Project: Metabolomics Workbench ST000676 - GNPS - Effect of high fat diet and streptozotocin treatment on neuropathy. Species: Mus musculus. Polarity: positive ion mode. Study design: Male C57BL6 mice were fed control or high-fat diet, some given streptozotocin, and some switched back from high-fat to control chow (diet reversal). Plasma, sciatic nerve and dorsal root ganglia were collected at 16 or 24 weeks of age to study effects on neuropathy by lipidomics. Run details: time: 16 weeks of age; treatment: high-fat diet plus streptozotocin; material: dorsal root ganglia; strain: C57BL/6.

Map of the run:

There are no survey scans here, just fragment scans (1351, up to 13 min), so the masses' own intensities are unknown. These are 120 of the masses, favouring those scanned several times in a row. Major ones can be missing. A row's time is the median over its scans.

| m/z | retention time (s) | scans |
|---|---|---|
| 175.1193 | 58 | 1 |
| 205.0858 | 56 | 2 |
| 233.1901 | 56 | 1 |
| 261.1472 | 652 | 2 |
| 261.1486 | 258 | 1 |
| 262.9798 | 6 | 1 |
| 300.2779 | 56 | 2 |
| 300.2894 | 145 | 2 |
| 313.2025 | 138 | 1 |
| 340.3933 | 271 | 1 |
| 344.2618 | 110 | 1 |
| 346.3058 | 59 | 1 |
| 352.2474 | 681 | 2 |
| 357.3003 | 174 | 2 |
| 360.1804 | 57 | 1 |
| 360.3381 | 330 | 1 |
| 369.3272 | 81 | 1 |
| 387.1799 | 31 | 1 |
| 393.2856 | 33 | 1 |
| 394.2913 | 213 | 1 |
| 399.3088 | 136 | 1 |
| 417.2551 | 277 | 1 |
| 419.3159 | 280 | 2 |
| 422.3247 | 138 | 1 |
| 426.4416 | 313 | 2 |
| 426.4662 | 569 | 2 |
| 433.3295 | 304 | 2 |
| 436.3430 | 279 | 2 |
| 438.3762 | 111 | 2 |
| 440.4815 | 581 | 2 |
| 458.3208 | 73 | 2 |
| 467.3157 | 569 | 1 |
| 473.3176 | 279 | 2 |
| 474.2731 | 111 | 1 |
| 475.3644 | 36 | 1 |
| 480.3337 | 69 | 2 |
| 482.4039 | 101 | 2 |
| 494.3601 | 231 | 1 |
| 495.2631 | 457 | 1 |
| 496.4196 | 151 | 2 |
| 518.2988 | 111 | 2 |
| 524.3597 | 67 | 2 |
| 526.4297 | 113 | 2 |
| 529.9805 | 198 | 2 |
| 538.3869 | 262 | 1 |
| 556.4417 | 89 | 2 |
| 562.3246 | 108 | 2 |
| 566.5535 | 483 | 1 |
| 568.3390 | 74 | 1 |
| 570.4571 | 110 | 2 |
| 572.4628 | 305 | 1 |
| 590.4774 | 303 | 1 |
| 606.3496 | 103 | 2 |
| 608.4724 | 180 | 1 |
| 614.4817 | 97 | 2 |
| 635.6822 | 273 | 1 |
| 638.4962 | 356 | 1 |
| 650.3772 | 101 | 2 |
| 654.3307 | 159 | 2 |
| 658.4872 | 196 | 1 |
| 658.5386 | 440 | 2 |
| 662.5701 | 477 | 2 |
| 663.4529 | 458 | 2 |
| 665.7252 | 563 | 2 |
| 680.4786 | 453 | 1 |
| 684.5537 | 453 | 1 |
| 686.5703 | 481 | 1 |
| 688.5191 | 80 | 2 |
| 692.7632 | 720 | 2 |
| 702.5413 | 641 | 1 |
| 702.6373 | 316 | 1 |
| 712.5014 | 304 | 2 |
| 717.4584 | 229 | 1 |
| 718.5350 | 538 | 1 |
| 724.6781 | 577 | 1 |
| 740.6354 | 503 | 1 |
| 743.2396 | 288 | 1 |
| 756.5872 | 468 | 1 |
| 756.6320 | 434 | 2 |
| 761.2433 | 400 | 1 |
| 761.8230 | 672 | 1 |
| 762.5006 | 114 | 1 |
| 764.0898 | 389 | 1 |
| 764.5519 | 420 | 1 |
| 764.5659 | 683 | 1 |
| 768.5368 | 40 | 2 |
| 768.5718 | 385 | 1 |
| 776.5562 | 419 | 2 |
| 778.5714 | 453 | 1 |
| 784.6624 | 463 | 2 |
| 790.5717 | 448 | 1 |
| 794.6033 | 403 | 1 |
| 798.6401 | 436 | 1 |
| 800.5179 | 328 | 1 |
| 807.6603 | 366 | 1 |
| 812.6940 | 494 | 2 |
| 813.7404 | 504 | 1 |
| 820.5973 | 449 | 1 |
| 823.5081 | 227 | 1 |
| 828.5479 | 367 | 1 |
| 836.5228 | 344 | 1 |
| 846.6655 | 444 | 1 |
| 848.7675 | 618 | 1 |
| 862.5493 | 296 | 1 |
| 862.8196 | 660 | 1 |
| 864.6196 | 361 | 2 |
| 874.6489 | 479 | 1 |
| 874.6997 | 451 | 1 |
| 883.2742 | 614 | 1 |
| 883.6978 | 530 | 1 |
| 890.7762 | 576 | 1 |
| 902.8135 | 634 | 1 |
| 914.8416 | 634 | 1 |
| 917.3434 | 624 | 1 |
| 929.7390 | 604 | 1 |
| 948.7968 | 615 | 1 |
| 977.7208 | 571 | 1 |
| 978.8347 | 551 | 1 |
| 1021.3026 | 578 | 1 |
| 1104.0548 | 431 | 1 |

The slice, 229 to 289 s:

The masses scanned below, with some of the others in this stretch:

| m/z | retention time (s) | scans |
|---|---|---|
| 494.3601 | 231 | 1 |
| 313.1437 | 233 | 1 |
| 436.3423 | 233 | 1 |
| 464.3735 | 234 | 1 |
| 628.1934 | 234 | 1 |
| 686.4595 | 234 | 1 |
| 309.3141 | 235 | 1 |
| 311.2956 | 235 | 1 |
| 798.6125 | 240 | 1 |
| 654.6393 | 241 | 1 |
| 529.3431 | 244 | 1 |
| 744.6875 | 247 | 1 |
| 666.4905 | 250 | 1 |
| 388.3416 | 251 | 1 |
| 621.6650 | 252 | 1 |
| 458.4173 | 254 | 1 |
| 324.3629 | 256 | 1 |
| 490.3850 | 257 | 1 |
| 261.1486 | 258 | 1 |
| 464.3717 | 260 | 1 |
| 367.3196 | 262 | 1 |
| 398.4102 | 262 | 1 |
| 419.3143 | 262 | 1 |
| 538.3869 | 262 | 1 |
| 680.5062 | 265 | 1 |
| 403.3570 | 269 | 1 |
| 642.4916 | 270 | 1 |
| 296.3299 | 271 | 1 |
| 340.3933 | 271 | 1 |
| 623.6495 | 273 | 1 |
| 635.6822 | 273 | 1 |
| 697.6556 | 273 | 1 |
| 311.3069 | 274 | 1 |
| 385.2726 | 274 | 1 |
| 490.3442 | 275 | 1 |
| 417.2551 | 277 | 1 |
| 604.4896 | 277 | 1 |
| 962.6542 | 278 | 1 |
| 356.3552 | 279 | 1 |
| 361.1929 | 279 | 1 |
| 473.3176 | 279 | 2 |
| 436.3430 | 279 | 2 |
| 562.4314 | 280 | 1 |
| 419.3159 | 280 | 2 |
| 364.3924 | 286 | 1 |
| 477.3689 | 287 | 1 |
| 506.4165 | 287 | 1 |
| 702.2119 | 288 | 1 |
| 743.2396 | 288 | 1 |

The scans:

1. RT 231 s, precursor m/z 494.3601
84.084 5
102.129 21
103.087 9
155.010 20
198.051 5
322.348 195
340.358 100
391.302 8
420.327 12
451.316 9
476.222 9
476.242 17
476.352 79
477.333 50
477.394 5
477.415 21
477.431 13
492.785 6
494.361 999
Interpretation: Likely the lipid LPE O-20:1 (C25H52NO6P, [M+H]+). Confidence 0.88.
Peaks:
- 102.129: C6H16N+
- 155.010: C3H8O5P+
- 322.348: C22H44N+
- 340.358: C22H46NO+
- 420.327: C22H47NO4P+ (C3H6O2 lost)
- 451.316: C23H48O6P+ (C2H5N lost)
- 476.352: C25H51NO5P+ (H2O lost)
- 477.333: C25H50O6P+ (NH3 lost)
- 494.361: C25H53NO6P+ (precursor)

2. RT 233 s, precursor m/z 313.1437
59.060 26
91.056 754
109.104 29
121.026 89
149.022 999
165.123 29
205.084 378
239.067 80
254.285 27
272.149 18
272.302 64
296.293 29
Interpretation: The ion is C19H21O4+. This scan alone may not settle the call.

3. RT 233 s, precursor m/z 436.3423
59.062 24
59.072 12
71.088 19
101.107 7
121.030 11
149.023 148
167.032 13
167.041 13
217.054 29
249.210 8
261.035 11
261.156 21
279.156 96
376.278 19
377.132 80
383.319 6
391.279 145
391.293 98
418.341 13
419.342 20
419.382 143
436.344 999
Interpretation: Likely formula C26H42O4 ([M+NH4]+, ion C26H46NO4+).

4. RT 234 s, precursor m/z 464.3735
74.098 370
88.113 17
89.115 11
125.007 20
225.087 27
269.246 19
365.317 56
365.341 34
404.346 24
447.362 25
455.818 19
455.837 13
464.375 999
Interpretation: Tentative composition C28H50NO4+. This scan alone may not settle the call. Confidence 0.73.
Peaks:
- 74.098: C4H12N+
- 88.113: C5H14N+
- 269.246: C17H33O2+
- 365.341: C24H45O2+ (C4H5NO2 lost)
- 464.375: C28H50NO4+ (precursor)

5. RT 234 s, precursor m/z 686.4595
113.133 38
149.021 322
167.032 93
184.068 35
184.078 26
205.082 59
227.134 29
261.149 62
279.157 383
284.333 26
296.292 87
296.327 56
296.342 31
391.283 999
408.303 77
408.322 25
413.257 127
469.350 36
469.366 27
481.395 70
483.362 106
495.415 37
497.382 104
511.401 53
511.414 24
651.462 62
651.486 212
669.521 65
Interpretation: Tentative composition C40H64NO8+. This ion alone may not settle the call. Confidence 0.67.
Peaks:
- 261.149: C16H21O3+
- 391.283: C24H39O4+
- 497.382: C29H53O6+
- 511.401: C30H55O6+

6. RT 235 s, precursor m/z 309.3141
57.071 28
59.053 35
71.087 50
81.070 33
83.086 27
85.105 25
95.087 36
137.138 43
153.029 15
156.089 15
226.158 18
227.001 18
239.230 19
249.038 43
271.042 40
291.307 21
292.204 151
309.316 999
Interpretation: Tentative composition C21H41O+. This ion alone may not settle the call.

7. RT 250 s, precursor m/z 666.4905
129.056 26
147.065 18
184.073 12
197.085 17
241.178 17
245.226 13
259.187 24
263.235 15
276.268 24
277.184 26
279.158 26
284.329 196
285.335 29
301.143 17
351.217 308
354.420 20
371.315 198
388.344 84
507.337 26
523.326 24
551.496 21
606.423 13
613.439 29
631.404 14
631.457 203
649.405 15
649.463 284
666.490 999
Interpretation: Neutral losses: NH3 to 649.463, H2O + NH3 to 631.457. Tentative formulas, best first: C38H68NO8+, score 0.87. If C38H68NO8+: fragment formulas: 649.463 C38H65O8+, 631.457 C38H63O7+, 523.326 C29H47O8+, 388.344 C22H46NO4+, 371.315 C22H43O4+, 351.217 C20H31O5+, 301.143 C18H21O4+, 284.329 C19H42N+, 279.158 C16H23O4+, 276.268 C19H34N+, 263.235 C18H31O+, 245.226 C18H29+, 241.178 C14H25O3+, 147.065 C6H11O4+, 129.056 C6H9O3+.

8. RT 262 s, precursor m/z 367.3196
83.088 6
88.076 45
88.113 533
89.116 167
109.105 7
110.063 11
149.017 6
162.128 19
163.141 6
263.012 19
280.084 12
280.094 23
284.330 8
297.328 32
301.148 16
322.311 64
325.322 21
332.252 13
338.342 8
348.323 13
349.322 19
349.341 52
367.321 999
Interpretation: Low-mass fragments fit 88.113 C5H14N+, 88.076 C4H10NO+.

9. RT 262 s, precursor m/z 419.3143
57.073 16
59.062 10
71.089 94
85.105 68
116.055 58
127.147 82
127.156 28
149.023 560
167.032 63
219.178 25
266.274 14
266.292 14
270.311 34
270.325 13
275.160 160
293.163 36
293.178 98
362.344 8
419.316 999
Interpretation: Likely formula C26H42O4 ([M+H]+, ion C26H43O4+). This scan alone may not settle the call. Confidence 0.80.
Peaks:
- 127.147: C9H19+
- 149.023: C8H5O3+
- 419.316: C26H43O4+ (precursor)
Possible structures for C26H42O4 [M+H]+ (probability):
- 0.12 Diisononyl phthalate, CC(C)CCCCCCOC(=O)c1ccccc1C(=O)OCCCCCCC(C)C
- 0.08 bis(4,5,5-trimethylhexyl) benzene-1,2-dicarboxylate, CC(CCCOC(=O)c1ccccc1C(=O)OCCCC(C)C(C)(C)C)C(C)(C)C
- 0.06 bis(4,5-dimethylheptyl) benzene-1,2-dicarboxylate, CCC(C)C(C)CCCOC(=O)c1ccccc1C(=O)OCCCC(C)C(C)CC
- 0.06 bis(2,6-dimethylheptyl) benzene-1,2-dicarboxylate, CC(C)CCCC(C)COC(=O)c1ccccc1C(=O)OCC(C)CCCC(C)C
- 0.06 bis(4,6-dimethylheptyl) benzene-1,2-dicarboxylate, CC(C)CC(C)CCCOC(=O)c1ccccc1C(=O)OCCCC(C)CC(C)C
- 0.62 none of these

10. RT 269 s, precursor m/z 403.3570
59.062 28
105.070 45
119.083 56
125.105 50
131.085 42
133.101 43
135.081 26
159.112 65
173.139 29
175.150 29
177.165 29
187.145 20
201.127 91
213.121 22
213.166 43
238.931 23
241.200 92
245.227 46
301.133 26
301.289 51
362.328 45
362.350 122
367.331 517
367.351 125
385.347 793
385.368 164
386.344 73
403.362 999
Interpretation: Neutral losses: H2O to 385.347. Low-mass fragments fit 105.070 C8H9+.

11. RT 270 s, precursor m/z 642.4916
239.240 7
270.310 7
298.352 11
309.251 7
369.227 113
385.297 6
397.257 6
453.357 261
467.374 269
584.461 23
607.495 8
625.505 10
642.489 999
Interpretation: Tentative formulas, best first: C36H68NO8+, score 0.49.

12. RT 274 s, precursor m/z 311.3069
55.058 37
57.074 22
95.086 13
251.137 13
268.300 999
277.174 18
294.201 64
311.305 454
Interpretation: Likely formula C19H38N2O ([M+H]+, ion C19H39N2O+). Confidence 0.86.
Peaks:
- 268.300: C18H38N+ (HNCO lost)
- 311.305: C19H39N2O+ (precursor)
Possible structures for C19H38N2O [M+H]+ (probability):
- 0.52 [(Z)-octadec-9-enyl]urea, CCCCCCCCC=CCCCCCCCCNC(N)=O
- 0.48 none of these

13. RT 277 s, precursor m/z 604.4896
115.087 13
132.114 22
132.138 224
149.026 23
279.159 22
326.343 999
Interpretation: Low-mass fragments fit 132.138 C7H18NO+. Tentative formulas, best first: C37H66NO5+, score 0.45.

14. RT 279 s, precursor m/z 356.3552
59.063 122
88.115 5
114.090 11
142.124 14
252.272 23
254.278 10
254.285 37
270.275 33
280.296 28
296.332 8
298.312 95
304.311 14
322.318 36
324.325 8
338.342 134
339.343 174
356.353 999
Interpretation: Tentative composition C22H46NO2+.

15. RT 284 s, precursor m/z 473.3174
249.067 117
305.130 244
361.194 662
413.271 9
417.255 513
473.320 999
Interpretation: Tentative composition C29H46O3P+. Confidence 0.72. Likely class: Benzene and substituted derivatives.
Peaks:
- 249.067: C13H14O3P+
- 305.130: C17H22O3P+
- 361.194: C21H30O3P+
- 417.255: C25H38O3P+ (C4H8 lost)
- 473.320: C29H46O3P+ (precursor)

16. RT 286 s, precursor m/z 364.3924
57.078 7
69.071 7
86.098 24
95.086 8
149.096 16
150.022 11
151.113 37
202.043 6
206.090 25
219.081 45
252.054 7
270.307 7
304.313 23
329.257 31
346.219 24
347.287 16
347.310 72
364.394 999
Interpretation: Low-mass fragments fit 151.113 C10H15O+, 95.086 C7H11+, 69.071 C5H9+.

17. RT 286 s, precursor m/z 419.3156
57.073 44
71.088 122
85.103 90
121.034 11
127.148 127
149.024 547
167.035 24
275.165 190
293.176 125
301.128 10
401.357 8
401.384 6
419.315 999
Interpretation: The ion is C26H43O4+. Confidence 0.99. Likely class: Benzene and substituted derivatives.
Peaks:
- 127.148: C9H19+
- 149.024: C8H5O3+
- 167.035: C8H7O4+
- 275.165: C17H23O3+
- 293.176: C17H25O4+
- 419.315: C26H43O4+ (precursor)

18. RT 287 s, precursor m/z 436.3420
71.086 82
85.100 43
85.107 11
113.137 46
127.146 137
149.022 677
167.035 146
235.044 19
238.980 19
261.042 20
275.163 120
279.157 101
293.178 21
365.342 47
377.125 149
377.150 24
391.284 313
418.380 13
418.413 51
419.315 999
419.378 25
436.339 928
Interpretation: [M+NH4]+ of C26H42O4; probably Diisononyl phthalate, CC(C)CCCCCCOC(=O)c1ccccc1C(=O)OCCCCCCC(C)C or a near isomer. This scan alone may not settle the call. Confidence 0.71.
Peaks:
- 71.086: C5H11+
- 167.035: C8H7O4+
- 365.342: C24H45O2+ (C2HNO2 lost)
- 391.284: C24H39O4+ (C2H7N lost)
- 419.315: C26H43O4+ (NH3 lost)
- 436.339: C26H46NO4+ (precursor)
Possible structures for C26H42O4 [M+NH4]+ (probability):
- 0.39 Diisononyl phthalate, CC(C)CCCCCCOC(=O)c1ccccc1C(=O)OCCCCCCC(C)C
- 0.03 2-octadecoxycarbonylbenzoic acid, CCCCCCCCCCCCCCCCCCOC(=O)c1ccccc1C(=O)O
- 0.03 bis(3,5,5-trimethylhexyl) benzene-1,3-dicarboxylate, CC(CCOC(=O)c1cccc(C(=O)OCCC(C)CC(C)(C)C)c1)CC(C)(C)C
- 0.03 dinonyl benzene-1,4-dicarboxylate, CCCCCCCCCOC(=O)c1ccc(C(=O)OCCCCCCCCC)cc1
- 0.52 none of these

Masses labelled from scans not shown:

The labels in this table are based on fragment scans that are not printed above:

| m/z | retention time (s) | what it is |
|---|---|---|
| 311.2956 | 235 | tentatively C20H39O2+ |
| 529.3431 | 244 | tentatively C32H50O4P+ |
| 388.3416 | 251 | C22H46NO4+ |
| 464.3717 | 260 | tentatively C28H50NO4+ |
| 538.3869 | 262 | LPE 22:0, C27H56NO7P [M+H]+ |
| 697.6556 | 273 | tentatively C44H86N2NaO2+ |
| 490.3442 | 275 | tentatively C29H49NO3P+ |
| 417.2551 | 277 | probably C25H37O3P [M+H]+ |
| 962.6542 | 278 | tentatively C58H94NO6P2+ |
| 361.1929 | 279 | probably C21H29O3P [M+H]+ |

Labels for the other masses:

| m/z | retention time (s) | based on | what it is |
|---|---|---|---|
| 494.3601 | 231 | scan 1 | likely LPE O-20:1, C25H52NO6P [M+H]+ |
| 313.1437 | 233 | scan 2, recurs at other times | probably C19H21O4+ (perhaps background, or a peak's tail) |
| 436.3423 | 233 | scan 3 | probably C26H42O4 [M+NH4]+ |
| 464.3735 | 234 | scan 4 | tentatively C28H50NO4+ |
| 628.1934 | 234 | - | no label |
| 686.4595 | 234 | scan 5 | tentatively C40H64NO8+ |
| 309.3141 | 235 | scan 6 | tentatively C21H41O+ |
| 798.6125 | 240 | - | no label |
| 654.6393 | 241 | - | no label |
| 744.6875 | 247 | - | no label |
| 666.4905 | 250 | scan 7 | no label |
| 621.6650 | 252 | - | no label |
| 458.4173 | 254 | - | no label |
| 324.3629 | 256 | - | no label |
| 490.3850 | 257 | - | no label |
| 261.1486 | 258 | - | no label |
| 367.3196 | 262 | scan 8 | no label |
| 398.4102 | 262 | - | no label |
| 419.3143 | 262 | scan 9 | probably C26H42O4 [M+H]+ |
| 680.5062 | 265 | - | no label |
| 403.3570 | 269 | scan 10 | no label |
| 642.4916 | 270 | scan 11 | no label |
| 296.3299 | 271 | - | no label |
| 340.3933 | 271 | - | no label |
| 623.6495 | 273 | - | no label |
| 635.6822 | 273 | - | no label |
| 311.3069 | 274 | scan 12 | probably C19H38N2O [M+H]+ |
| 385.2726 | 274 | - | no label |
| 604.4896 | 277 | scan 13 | no label |
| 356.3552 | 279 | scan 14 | tentatively C22H46NO2+ |
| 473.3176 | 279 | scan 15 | tentatively C29H46O3P+ |
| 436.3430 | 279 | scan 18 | likely Diisononyl phthalate or an isomer, C26H42O4 [M+NH4]+, usually a lab contaminant |
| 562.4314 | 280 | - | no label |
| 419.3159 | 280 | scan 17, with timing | probably [M+H]+ of the molecule that gives 436.3430 (likely Diisononyl phthalate or an isomer), usually a lab contaminant |
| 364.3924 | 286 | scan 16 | no label |
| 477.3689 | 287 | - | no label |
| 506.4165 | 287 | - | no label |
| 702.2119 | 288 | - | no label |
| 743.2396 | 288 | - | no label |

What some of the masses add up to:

- At 279 s, 2 masses probably come from one molecule, likely Diisononyl phthalate or an isomer (C26H42O4), usually a lab contaminant: 436.3430 [M+NH4]+ and 419.3159 [M+H]+.